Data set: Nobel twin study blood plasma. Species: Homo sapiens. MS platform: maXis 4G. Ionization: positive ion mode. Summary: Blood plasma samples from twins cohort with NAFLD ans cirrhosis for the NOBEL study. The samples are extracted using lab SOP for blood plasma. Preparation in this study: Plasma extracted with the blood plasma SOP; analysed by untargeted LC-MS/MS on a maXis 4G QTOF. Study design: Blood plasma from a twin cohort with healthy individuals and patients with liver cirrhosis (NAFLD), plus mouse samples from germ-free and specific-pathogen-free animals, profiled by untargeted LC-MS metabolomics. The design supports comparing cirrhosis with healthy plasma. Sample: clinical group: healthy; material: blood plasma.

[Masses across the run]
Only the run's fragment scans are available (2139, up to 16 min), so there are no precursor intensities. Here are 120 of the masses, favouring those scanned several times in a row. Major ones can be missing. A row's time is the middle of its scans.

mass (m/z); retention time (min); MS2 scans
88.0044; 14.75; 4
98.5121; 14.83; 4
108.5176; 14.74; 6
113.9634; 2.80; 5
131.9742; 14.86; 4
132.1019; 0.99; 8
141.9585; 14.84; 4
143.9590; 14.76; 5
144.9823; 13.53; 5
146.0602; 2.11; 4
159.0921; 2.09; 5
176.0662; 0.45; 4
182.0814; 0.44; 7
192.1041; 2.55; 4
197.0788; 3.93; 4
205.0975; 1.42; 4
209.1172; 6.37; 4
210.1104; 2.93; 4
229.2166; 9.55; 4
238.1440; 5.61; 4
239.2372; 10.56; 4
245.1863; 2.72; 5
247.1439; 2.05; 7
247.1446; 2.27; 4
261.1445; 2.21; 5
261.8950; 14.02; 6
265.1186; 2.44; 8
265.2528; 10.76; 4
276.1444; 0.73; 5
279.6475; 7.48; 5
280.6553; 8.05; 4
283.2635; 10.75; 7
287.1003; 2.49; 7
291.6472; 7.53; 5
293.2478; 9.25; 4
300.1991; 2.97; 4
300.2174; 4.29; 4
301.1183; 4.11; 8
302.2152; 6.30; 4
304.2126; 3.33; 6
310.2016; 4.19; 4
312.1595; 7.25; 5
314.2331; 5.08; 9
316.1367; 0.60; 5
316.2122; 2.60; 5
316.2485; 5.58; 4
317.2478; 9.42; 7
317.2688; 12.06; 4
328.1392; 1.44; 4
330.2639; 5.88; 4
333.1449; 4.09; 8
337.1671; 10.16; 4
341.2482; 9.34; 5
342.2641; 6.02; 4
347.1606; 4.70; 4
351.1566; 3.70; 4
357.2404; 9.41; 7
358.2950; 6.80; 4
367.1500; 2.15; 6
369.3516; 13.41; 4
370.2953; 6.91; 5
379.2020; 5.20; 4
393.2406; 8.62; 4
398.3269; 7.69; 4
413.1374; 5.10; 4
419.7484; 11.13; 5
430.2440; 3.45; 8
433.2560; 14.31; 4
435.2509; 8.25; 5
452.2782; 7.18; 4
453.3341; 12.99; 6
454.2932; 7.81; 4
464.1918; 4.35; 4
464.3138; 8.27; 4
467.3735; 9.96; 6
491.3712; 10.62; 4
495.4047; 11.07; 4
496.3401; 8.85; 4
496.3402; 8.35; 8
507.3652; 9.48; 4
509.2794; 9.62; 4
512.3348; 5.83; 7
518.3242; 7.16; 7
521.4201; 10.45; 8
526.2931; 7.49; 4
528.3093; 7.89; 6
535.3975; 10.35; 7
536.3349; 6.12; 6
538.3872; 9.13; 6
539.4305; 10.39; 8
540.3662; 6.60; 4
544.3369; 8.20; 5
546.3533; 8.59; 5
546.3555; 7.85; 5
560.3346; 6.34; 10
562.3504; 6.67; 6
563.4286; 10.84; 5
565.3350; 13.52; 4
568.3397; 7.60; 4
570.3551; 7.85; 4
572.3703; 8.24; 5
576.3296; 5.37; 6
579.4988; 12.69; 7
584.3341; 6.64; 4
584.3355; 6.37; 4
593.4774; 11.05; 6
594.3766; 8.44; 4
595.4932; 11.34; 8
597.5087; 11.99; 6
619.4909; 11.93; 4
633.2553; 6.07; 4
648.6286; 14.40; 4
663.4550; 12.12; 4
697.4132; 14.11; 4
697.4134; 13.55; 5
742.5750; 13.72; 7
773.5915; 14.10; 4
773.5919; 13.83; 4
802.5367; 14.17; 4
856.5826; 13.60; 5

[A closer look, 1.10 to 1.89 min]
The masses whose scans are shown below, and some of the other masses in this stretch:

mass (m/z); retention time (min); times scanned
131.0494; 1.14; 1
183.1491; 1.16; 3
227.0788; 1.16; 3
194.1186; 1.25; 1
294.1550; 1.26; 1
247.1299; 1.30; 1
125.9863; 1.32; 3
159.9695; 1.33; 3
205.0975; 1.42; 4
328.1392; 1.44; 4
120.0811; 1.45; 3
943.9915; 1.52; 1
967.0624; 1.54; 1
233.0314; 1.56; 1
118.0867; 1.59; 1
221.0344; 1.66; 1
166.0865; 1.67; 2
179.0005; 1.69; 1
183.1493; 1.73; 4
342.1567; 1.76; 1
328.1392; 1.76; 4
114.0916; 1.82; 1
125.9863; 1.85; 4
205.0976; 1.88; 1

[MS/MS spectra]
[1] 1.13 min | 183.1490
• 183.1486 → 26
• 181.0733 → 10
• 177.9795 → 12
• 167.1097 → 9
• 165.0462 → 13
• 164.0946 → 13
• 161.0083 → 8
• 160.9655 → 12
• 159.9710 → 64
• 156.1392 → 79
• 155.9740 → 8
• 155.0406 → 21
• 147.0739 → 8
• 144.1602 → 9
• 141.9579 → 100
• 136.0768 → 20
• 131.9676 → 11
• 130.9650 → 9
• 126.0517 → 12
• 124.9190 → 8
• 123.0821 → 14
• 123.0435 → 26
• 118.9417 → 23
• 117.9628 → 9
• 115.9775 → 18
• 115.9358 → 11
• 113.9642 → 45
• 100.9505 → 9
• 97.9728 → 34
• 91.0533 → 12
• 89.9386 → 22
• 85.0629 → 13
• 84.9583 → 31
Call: Likely inorganic or metal-containing ion. A better scan would help confirm this.

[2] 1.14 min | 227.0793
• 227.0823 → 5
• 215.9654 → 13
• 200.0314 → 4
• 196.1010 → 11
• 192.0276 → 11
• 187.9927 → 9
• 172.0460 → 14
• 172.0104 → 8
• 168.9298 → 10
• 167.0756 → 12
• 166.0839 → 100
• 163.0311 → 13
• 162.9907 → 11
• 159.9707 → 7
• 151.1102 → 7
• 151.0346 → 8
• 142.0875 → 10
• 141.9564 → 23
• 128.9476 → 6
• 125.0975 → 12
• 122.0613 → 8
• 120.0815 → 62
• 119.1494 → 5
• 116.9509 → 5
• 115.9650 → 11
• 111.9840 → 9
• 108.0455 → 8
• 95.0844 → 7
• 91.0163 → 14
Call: Composition C11H12N2NaO2+; not identified further. This ion alone may not settle the call. Much of the strong signal is not assigned to this ion.

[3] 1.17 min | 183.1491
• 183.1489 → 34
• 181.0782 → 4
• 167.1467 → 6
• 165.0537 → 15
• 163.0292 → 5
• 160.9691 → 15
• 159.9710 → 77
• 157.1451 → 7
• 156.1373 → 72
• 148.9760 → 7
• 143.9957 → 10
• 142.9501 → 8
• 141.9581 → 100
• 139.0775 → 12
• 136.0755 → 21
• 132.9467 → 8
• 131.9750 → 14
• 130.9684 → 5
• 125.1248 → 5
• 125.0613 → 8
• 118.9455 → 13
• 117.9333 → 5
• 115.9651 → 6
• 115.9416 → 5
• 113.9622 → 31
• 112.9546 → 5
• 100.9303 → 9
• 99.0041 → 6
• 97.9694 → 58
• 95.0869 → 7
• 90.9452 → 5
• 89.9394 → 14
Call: Likely inorganic or metal-containing ion. A better scan would help confirm this.

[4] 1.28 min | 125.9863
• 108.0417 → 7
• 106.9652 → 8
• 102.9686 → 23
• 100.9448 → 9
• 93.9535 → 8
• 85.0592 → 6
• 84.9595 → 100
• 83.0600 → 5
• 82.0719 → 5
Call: Probably not a sample metabolite as such: calcium adduct ion, CaC3H4NO2+.

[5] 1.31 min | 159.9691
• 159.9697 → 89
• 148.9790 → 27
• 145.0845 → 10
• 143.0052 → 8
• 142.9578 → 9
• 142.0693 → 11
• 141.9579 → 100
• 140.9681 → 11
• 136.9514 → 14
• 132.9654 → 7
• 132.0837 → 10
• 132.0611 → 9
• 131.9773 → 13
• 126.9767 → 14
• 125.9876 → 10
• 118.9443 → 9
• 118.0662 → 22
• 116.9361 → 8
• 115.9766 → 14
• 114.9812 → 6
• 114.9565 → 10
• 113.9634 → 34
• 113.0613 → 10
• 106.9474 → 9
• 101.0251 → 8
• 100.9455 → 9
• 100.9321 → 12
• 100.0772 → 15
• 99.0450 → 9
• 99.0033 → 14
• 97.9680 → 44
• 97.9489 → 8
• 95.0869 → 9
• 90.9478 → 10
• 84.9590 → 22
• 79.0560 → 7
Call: Likely inorganic or metal-containing ion.

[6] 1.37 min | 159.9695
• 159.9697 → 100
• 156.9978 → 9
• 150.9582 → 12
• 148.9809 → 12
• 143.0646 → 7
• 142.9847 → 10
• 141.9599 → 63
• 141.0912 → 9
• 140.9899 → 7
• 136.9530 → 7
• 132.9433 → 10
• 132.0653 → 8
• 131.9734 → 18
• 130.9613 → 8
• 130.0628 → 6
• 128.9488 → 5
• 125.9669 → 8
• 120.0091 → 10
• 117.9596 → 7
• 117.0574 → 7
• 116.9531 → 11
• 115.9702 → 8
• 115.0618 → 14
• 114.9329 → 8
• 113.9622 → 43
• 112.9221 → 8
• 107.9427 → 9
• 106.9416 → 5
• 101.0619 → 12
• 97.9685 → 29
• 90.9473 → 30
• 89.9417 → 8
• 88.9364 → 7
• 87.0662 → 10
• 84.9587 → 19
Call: Likely inorganic or metal-containing ion.

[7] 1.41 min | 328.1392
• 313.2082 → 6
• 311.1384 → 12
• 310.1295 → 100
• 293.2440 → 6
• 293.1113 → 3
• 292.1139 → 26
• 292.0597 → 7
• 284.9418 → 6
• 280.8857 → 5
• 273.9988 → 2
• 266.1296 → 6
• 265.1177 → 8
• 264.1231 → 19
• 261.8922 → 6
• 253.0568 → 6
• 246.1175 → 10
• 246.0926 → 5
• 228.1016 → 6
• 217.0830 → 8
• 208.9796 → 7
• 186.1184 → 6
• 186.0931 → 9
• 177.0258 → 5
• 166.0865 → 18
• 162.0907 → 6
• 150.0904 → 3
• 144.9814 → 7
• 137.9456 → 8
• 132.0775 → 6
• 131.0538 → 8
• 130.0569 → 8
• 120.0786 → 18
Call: Likely formula C15H21NO7 ([M+H]+, ion C15H22NO7+).
Peak formulas, by exact mass: 162.0907 C10H12NO+ (loss of C5H10O6) | 166.0865 C9H12NO2+ (loss of C6H10O5) | 228.1016 C14H14NO2+ | 264.1231 C14H18NO4+ (loss of CH2O2 + H2O) | 310.1295 C15H20NO6+ (loss of H2O)

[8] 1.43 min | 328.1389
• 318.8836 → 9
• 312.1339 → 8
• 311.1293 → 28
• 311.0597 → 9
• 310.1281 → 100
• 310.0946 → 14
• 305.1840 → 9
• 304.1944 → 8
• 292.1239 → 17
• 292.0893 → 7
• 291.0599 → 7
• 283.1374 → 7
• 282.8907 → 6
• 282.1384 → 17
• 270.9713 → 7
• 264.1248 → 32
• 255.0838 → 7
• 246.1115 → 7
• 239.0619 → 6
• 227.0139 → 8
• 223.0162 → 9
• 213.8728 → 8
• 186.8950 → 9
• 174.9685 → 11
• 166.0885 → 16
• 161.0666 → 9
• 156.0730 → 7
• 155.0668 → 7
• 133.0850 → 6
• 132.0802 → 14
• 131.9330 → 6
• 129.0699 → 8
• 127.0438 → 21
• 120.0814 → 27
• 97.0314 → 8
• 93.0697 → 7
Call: Likely formula C15H21NO7 ([M+H]+, ion C15H22NO7+).

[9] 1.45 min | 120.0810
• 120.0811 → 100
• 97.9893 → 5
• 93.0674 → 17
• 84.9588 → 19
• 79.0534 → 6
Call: Tentative composition C8H10N+.

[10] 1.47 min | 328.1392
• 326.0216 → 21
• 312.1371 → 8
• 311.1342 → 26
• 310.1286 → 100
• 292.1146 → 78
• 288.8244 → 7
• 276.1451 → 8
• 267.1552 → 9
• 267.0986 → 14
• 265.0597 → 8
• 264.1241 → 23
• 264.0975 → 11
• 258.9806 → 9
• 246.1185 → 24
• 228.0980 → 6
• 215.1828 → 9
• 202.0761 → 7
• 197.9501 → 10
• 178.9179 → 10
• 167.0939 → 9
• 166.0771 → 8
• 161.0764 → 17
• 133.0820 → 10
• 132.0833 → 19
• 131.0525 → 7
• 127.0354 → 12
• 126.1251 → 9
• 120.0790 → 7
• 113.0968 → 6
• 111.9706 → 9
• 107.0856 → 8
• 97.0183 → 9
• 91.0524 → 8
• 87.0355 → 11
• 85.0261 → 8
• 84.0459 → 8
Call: Composition C15H22NO7+; not identified further.

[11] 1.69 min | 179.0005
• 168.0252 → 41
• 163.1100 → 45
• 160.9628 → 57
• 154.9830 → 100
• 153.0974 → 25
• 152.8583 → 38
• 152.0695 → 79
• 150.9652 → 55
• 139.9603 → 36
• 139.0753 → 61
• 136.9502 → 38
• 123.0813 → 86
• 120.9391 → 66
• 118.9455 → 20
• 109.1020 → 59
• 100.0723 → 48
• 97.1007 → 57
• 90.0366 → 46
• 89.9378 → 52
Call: Unknown.

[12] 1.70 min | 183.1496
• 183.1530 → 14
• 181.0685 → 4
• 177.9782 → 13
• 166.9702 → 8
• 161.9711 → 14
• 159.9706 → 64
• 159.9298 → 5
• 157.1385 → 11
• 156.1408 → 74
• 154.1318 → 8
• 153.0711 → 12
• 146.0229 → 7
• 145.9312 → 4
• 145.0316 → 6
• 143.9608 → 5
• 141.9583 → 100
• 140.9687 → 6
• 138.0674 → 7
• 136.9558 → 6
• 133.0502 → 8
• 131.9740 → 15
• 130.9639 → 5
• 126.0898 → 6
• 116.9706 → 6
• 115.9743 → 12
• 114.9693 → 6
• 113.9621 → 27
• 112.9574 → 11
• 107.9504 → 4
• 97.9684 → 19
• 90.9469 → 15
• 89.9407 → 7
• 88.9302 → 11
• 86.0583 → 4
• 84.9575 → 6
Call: Likely inorganic or metal-containing ion. A better scan would help confirm this.

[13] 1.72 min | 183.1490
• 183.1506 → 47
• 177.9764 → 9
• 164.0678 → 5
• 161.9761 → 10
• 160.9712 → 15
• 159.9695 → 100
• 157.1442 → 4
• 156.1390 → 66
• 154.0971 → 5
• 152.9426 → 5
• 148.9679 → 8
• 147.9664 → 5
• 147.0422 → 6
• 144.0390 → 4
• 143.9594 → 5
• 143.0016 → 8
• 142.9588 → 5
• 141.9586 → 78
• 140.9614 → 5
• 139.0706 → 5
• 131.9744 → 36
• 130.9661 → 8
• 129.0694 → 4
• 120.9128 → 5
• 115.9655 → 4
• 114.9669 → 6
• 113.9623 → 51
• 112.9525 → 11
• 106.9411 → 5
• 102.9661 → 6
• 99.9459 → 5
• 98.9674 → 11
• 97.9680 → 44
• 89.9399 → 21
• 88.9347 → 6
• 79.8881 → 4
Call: Likely inorganic or metal-containing ion.

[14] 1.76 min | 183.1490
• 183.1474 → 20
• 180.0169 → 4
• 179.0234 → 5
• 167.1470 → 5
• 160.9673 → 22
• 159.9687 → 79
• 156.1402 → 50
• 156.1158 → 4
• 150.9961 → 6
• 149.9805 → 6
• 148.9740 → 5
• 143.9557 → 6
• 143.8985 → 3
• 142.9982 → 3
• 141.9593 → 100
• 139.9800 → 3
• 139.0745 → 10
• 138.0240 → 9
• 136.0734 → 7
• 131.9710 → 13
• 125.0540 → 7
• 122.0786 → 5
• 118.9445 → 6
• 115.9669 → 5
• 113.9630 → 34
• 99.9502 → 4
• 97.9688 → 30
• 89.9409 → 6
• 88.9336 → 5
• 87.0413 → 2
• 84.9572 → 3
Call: Likely inorganic or metal-containing ion. A better scan would help confirm this.

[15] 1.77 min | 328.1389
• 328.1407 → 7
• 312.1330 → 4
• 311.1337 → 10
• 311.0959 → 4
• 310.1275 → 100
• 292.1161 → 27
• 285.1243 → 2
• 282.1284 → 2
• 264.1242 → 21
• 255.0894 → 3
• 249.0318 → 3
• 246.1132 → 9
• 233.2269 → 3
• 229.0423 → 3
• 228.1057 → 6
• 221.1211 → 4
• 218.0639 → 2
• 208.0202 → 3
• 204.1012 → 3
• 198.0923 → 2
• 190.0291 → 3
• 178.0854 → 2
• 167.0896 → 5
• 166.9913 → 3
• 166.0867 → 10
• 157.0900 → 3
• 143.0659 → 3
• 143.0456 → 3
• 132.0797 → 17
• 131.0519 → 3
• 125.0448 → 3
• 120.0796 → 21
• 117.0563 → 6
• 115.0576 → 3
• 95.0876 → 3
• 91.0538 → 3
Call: Likely formula C15H21NO7 ([M+H]+, ion C15H22NO7+). A better scan would help confirm this.
Peak formulas, by exact mass: 166.0867 C9H12NO2+ (loss of C6H10O5) | 246.1132 C14H16NO3+ | 264.1242 C14H18NO4+ (loss of CH2O2 + H2O) | 310.1275 C15H20NO6+ (loss of H2O) | 328.1407 precursor

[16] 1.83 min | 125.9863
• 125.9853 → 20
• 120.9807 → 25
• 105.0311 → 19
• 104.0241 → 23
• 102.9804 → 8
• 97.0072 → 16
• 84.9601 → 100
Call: Probably not a sample metabolite as such: calcium adduct ion, CaC3H4NO2+. A better scan would help confirm this.

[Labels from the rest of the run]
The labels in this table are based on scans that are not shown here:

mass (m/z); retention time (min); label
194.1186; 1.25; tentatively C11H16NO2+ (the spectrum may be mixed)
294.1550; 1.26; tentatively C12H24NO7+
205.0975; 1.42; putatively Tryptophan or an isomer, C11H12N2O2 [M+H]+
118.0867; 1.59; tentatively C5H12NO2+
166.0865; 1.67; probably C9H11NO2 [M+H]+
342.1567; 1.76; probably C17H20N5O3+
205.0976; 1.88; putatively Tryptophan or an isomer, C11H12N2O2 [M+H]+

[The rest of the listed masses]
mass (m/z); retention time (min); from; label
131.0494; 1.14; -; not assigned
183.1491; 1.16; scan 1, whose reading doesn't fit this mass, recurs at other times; not assigned (perhaps background, or a peak's tail)
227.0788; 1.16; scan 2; probably C11H12N2NaO2+ (the spectrum may be mixed)
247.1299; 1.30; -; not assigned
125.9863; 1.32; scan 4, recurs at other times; probably a calcium adduct ion (perhaps background, or a peak's tail)
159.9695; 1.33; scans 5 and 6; probably an inorganic or metal-containing ion
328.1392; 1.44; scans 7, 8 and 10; probably C15H21NO7 [M+H]+
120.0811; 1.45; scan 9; tentatively C8H10N+
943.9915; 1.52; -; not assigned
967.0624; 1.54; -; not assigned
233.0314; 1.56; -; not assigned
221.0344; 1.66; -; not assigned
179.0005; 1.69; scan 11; not assigned
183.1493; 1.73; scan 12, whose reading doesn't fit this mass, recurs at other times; not assigned (perhaps background, or a peak's tail)
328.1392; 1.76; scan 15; probably C15H21NO7 [M+H]+
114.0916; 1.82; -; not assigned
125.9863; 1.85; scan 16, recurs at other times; probably a calcium adduct ion (perhaps background, or a peak's tail)